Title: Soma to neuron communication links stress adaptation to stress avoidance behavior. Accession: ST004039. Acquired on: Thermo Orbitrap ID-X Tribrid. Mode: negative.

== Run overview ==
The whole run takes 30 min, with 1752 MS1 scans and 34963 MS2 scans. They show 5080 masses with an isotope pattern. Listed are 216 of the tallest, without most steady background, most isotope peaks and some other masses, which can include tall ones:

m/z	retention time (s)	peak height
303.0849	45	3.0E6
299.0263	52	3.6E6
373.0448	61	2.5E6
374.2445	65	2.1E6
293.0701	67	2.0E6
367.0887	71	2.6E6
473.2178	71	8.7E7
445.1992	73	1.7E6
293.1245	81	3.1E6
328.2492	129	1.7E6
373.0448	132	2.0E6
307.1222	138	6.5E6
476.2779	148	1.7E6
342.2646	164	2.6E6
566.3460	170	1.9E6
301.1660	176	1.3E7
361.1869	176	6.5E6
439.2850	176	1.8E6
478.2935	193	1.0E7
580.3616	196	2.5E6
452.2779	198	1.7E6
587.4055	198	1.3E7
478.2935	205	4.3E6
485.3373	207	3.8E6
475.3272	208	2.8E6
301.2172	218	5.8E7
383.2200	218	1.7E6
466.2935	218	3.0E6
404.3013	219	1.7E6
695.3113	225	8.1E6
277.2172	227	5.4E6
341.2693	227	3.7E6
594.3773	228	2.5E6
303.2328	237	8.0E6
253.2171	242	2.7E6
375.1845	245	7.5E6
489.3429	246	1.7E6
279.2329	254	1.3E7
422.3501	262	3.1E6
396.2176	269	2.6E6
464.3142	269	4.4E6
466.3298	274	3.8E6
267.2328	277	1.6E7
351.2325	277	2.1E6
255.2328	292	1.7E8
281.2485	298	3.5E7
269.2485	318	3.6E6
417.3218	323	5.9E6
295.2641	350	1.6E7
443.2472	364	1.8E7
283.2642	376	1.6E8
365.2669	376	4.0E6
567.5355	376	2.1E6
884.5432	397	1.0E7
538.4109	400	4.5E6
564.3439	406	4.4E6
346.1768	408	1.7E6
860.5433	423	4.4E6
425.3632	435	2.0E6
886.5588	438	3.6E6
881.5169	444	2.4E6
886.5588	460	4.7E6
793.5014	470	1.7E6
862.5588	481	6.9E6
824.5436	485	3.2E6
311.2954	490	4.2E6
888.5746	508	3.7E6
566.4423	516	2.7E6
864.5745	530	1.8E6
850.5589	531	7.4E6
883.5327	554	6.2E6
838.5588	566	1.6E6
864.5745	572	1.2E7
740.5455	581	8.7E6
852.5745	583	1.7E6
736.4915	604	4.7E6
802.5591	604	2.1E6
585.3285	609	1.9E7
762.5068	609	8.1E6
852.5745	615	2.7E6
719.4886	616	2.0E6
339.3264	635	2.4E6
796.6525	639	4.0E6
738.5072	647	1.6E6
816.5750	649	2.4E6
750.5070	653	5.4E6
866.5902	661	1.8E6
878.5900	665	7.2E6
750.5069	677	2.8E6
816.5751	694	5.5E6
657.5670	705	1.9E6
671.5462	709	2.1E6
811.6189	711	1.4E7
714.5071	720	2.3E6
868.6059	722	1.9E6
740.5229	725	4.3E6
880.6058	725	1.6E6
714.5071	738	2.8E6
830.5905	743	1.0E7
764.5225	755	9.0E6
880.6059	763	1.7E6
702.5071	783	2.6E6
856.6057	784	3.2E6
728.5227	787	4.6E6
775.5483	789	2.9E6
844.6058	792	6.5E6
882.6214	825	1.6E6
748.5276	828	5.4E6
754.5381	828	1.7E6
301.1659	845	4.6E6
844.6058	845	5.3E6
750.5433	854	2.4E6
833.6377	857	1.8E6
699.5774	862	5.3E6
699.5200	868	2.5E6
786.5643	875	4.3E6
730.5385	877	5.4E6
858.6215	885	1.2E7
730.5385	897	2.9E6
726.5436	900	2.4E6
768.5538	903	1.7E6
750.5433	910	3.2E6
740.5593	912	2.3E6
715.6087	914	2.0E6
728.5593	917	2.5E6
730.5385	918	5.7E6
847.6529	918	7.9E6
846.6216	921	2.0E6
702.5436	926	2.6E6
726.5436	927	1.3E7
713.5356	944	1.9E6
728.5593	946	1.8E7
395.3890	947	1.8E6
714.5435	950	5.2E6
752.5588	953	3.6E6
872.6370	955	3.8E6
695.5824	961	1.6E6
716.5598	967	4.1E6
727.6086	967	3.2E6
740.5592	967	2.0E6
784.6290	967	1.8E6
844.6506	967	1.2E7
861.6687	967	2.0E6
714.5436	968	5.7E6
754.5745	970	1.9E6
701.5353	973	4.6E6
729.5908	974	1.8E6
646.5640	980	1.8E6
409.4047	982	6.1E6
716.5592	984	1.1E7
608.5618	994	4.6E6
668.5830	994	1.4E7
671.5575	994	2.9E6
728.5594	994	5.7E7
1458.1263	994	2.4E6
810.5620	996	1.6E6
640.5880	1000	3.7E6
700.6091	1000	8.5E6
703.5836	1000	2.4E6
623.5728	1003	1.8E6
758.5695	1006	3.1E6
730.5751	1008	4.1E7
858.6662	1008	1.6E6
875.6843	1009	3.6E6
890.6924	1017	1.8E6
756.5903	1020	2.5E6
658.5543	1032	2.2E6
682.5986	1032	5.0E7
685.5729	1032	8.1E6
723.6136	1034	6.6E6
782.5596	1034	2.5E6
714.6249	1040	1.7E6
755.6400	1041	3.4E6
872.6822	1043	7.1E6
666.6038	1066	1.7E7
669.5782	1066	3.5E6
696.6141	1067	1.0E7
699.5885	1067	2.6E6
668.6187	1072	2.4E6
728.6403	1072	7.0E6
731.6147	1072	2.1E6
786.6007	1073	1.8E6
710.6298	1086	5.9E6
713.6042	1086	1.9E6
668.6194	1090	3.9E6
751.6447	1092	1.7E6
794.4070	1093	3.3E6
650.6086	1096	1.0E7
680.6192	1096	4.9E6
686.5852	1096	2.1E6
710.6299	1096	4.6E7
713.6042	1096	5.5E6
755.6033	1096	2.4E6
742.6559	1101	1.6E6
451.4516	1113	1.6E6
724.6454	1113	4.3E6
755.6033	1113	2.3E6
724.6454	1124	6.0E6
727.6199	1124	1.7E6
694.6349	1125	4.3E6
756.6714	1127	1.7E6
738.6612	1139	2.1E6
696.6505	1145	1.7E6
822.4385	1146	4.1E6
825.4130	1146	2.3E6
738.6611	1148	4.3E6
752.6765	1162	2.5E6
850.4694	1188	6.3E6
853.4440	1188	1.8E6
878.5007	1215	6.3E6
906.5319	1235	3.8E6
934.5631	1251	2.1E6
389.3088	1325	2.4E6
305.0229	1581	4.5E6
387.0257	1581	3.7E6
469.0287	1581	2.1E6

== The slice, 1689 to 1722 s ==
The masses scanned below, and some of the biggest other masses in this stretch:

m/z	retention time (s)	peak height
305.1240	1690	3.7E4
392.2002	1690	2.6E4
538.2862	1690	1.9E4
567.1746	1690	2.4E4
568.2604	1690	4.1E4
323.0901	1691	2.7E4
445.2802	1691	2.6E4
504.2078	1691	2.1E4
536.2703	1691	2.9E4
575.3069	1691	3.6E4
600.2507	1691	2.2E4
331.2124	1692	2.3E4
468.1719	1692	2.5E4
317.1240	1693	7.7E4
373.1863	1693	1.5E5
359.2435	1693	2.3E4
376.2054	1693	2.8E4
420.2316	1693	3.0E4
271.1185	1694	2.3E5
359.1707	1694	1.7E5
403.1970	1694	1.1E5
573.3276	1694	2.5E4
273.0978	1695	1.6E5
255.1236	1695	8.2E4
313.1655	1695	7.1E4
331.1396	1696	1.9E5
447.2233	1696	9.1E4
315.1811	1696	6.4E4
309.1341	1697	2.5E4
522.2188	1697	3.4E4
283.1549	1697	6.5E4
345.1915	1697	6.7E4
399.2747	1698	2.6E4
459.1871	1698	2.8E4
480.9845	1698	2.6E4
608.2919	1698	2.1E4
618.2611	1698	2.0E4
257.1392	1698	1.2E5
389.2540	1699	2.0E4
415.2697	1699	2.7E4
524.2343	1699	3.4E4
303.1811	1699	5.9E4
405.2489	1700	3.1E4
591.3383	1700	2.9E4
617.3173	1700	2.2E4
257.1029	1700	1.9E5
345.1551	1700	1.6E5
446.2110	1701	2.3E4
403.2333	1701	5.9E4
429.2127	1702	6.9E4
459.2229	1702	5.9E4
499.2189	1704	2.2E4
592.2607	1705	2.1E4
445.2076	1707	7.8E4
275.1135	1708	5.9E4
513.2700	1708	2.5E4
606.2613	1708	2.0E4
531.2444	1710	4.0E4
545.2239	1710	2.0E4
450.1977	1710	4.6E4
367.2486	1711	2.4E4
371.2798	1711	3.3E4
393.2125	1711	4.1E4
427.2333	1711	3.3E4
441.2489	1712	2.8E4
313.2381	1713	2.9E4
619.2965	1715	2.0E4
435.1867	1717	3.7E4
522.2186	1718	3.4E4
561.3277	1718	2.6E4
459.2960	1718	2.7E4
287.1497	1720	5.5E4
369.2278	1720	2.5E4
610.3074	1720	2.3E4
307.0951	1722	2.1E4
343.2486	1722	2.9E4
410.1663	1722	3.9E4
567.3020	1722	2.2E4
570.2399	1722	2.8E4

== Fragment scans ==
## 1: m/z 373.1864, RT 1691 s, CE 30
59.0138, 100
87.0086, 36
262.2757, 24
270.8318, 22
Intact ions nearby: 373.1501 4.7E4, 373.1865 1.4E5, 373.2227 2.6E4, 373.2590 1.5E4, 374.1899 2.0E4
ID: Ion formula C18H29O8-; adduct and structure open. Confidence 0.91.
Annotated peaks:
  59.0138 C2H3O2-
  87.0086 C3H3O3-

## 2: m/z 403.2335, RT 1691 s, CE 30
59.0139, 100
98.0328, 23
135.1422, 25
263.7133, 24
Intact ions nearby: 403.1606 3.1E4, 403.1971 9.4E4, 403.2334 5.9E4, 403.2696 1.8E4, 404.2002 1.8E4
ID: Ion formula C20H35O8-; adduct and structure open. Confidence 0.90.
Annotated peaks:
  59.0139 C2H3O2-

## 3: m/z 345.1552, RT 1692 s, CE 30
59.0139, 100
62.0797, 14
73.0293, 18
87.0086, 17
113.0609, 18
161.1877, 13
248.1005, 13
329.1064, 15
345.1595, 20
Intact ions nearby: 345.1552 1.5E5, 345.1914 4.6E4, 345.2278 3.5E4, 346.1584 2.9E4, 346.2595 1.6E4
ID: Ion formula C16H25O8-; adduct and structure open. Confidence 0.97.
Annotated peaks:
  59.0139 C2H3O2-
  73.0293 C3H5O2-
  87.0086 C3H3O3-
  113.0609 C6H9O2-
  345.1595 C16H25O8- precursor

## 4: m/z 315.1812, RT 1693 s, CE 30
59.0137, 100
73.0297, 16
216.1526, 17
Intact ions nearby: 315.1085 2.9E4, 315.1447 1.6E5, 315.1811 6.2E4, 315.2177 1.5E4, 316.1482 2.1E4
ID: Ion formula C16H27O6-; adduct and structure open. Confidence 0.92.
Annotated peaks:
  59.0137 C2H3O2-
  73.0297 C3H5O2-
  216.1526 C15H20O-•

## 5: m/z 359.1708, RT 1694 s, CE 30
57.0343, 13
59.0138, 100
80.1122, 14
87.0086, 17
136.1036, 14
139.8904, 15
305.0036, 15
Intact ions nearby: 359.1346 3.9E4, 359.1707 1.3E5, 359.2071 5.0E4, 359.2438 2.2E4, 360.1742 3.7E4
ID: Ion formula C17H27O8-; adduct and structure open. Confidence 0.99.
Annotated peaks:
  57.0343 C3H5O-
  59.0138 C2H3O2-
  87.0086 C3H3O3-

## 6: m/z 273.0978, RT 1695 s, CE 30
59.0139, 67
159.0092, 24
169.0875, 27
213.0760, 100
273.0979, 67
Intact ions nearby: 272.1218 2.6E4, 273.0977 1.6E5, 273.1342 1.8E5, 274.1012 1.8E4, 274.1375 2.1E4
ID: Ion formula C12H17O7-; adduct and structure open. Confidence 0.99.
Annotated peaks:
  59.0139 C2H3O2-
  169.0875 C9H13O3-
  213.0760 C10H13O5- loss of C2H4O2
  273.0979 C12H17O7- precursor

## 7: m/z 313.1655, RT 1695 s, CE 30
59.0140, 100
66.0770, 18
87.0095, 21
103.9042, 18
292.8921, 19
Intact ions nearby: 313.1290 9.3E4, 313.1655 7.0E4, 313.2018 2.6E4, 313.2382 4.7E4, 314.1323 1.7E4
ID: Ion formula C16H25O6-; adduct and structure open. Confidence 0.90.
Annotated peaks:
  59.0140 C2H3O2-
  87.0095 C3H3O3-

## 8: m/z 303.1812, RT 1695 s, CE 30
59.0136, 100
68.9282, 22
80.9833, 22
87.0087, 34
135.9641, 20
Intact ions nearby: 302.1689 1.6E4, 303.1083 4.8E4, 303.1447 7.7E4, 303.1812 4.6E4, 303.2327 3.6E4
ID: Ion formula C15H27O6-; adduct and structure open. Confidence 0.92.
Annotated peaks:
  59.0136 C2H3O2-
  87.0087 C3H3O3-

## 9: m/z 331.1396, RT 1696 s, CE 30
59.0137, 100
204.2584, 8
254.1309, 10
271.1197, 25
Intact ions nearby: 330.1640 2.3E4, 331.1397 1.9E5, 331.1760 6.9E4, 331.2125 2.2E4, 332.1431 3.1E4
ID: Ion formula C15H23O8-; adduct and structure open. Confidence 0.99.
Annotated peaks:
  59.0137 C2H3O2-
  271.1197 C13H19O6- loss of C2H4O2

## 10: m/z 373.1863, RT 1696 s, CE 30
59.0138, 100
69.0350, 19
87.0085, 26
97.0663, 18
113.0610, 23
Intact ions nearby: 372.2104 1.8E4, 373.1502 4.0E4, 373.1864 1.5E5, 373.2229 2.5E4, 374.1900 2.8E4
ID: Ion formula C18H29O8-; adduct and structure open. Confidence 0.97.
Annotated peaks:
  59.0138 C2H3O2-
  69.0350 C4H5O-
  87.0085 C3H3O3-
  97.0663 C6H9O-
  113.0610 C6H9O2-

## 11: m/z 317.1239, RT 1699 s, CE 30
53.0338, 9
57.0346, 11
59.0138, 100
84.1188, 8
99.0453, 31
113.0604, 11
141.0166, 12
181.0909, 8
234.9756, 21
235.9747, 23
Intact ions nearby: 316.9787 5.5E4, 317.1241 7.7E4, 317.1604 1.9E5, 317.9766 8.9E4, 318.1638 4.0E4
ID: Best ion formula, uncertain: C14H21O8-. Another ion of the same compound would help confirm this. Confidence 0.68. The spectrum may be mixed.
Annotated peaks:
  57.0346 C3H5O-
  59.0138 C2H3O2-
  99.0453 C5H7O2-
  113.0604 C6H9O2-

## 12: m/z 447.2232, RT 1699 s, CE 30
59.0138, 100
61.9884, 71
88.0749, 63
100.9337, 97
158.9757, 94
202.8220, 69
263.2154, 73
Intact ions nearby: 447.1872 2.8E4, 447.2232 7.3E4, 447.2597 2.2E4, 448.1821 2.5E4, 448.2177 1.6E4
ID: Ion formula C21H35O10-; adduct and structure open. This scan alone may not settle the call. Some main peaks are unassigned, so the spectrum may be mixed. The spectrum may be mixed.

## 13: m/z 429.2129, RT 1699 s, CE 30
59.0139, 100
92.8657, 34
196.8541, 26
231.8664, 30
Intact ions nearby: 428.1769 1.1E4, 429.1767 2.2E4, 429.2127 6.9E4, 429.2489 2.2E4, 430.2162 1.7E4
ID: Best ion formula, uncertain: C21H33O9-. This scan alone may not settle the call. Confidence 0.83. The spectrum may be mixed.
Annotated peaks:
  59.0139 C2H3O2-

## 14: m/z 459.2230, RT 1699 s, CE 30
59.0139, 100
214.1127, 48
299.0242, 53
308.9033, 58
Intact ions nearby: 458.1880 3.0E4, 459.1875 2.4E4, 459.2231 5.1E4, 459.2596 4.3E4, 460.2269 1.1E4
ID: Best ion formula, uncertain: C22H35O10-. This scan alone may not settle the call. Some main peaks are unassigned, so the spectrum may be mixed. The spectrum may be mixed.

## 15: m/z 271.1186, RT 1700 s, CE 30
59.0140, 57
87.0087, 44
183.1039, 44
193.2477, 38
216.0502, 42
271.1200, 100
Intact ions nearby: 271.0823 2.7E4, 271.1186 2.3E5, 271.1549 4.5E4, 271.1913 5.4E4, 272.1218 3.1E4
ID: Best ion formula, uncertain: C13H19O6-. This scan alone may not settle the call.

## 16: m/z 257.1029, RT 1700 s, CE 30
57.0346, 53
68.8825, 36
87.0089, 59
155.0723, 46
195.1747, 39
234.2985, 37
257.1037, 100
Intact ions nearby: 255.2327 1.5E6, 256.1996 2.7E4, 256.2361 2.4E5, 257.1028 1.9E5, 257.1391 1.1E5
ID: Best ion formula, uncertain: C12H17O6-. This scan alone may not settle the call. Confidence 0.84. The spectrum may be mixed.
Annotated peaks:
  57.0346 C3H5O-
  87.0089 C3H3O3-
  155.0723 C8H11O3-
  257.1037 C12H17O6- precursor

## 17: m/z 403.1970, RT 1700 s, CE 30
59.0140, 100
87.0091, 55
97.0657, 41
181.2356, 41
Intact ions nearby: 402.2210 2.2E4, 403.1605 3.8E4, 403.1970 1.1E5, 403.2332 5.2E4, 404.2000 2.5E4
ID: Best ion formula, uncertain: C19H31O9-. Confidence 0.87. The spectrum may be mixed.
Annotated peaks:
  59.0140 C2H3O2-
  87.0091 C3H3O3-
  97.0657 C6H9O-

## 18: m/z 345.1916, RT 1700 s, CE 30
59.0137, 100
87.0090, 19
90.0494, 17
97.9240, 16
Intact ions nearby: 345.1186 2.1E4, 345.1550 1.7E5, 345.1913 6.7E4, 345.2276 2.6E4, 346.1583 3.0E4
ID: Best ion formula, uncertain: C17H29O7-. Confidence 0.54. The spectrum may be mixed.
Annotated peaks:
  59.0137 C2H3O2-
  87.0090 C3H3O3-

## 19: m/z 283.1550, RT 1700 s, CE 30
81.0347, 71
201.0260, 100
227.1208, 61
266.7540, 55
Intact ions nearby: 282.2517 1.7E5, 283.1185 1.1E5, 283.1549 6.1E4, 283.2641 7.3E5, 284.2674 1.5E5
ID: Best ion formula, uncertain: C15H23O5-. This scan alone may not settle the call. The spectrum may be mixed.

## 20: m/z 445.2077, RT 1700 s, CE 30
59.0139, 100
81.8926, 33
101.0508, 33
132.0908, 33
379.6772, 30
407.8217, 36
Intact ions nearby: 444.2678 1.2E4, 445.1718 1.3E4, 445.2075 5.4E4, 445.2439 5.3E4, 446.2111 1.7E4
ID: Best ion formula, uncertain: C21H33O10-. Another ion of the same compound would help confirm this. Some main peaks are unassigned, so the spectrum may be mixed. The spectrum may be mixed.

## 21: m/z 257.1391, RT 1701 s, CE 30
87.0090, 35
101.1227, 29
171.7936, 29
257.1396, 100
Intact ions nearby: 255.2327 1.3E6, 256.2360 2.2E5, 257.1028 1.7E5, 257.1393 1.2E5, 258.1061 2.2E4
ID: Best ion formula, uncertain: C13H21O5-. The spectrum may be mixed.

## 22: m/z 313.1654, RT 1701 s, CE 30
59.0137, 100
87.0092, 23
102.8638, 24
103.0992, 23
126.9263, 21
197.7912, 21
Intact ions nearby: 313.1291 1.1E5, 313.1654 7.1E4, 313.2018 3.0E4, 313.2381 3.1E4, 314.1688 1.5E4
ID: Best ion formula, uncertain: C16H25O6-. Confidence 0.65. The spectrum may be mixed.
Annotated peaks:
  59.0137 C2H3O2-
  87.0092 C3H3O3-

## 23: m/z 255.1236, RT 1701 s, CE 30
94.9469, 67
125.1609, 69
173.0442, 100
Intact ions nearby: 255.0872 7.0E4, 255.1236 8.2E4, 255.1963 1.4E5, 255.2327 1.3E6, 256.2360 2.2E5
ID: Best ion formula, uncertain: C13H19O5-. This scan alone may not settle the call. The spectrum may be mixed.

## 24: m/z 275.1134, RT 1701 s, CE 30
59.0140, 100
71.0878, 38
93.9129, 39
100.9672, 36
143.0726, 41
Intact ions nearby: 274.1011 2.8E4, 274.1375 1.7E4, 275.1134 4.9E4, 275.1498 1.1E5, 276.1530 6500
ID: Best ion formula, uncertain: C12H19O7-. The spectrum may be mixed.

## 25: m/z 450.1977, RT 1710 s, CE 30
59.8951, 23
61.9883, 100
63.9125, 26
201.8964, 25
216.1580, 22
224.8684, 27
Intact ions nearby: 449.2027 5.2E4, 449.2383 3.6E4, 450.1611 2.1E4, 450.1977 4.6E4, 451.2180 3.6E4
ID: Formula candidates: C19H32NO11-, score 0.17.

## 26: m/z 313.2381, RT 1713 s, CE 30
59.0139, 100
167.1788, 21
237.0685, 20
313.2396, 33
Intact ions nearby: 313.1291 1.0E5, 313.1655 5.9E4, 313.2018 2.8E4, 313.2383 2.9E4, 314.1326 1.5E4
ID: Ion formula C18H33O4-; adduct and structure open. Confidence 0.96.
Annotated peaks:
  59.0139 C2H3O2-
  313.2396 C18H33O4- precursor

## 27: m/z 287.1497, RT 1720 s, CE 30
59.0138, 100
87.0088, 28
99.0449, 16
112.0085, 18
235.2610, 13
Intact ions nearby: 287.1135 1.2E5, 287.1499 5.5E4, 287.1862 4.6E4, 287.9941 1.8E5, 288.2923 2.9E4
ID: Ion formula C14H23O6-; adduct and structure open. Confidence 0.99.
Annotated peaks:
  59.0138 C2H3O2-
  87.0088 C3H3O3-
  99.0449 C5H7O2-

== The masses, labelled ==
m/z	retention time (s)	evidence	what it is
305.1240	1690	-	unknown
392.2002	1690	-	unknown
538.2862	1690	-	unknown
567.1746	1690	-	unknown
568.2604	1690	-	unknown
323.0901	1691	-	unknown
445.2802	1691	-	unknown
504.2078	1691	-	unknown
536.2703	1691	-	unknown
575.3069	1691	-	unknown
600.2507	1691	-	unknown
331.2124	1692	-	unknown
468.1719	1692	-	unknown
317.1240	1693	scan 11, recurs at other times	tentatively C14H21O8- (the spectrum may be mixed) (perhaps background, or a peak's tail)
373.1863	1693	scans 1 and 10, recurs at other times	C18H29O8- (perhaps background, or a peak's tail)
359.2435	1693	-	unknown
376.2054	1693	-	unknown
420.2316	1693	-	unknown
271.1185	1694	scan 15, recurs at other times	tentatively C13H19O6- (perhaps background, or a peak's tail)
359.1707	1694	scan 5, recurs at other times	C17H27O8- (perhaps background, or a peak's tail)
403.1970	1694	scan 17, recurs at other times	tentatively C19H31O9- (the spectrum may be mixed) (perhaps background, or a peak's tail)
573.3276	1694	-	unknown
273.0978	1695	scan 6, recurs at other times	C12H17O7- (perhaps background, or a peak's tail)
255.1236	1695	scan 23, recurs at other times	tentatively C13H19O5- (the spectrum may be mixed) (perhaps background, or a peak's tail)
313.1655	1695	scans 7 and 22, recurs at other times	C16H25O6- (perhaps background, or a peak's tail)
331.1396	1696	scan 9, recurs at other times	C15H23O8- (perhaps background, or a peak's tail)
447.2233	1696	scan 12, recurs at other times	probably C21H35O10- (the spectrum may be mixed) (perhaps background, or a peak's tail)
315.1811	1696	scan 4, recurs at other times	C16H27O6- (perhaps background, or a peak's tail)
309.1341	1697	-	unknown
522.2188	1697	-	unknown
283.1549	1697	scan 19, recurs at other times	tentatively C15H23O5- (the spectrum may be mixed) (perhaps background, or a peak's tail)
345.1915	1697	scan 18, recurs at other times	tentatively C17H29O7- (the spectrum may be mixed) (perhaps background, or a peak's tail)
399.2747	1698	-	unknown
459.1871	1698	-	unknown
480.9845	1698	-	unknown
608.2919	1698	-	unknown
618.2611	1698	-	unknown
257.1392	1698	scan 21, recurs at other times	tentatively C13H21O5- (the spectrum may be mixed) (perhaps background, or a peak's tail)
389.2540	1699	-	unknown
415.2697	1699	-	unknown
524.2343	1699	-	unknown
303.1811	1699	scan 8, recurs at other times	C15H27O6- (perhaps background, or a peak's tail)
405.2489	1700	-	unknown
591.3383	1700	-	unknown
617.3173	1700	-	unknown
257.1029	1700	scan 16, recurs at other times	tentatively C12H17O6- (the spectrum may be mixed) (perhaps background, or a peak's tail)
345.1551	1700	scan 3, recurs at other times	C16H25O8- (perhaps background, or a peak's tail)
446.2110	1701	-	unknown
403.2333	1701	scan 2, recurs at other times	C20H35O8- (perhaps background, or a peak's tail)
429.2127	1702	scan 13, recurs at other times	tentatively C21H33O9- (the spectrum may be mixed) (perhaps background, or a peak's tail)
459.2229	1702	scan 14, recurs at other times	tentatively C22H35O10- (the spectrum may be mixed) (perhaps background, or a peak's tail)
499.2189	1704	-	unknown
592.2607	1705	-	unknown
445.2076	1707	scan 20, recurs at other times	tentatively C21H33O10- (the spectrum may be mixed) (perhaps background, or a peak's tail)
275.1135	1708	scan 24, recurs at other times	tentatively C12H19O7- (the spectrum may be mixed) (perhaps background, or a peak's tail)
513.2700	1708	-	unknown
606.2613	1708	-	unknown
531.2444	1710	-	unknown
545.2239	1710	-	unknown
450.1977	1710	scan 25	unknown
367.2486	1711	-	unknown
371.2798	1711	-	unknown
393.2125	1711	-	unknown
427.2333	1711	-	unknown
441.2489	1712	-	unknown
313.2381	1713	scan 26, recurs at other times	C18H33O4- (perhaps background, or a peak's tail)
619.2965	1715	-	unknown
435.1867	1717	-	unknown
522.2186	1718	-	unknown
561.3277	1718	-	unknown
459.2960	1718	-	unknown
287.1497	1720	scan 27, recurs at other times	C14H23O6- (perhaps background, or a peak's tail)
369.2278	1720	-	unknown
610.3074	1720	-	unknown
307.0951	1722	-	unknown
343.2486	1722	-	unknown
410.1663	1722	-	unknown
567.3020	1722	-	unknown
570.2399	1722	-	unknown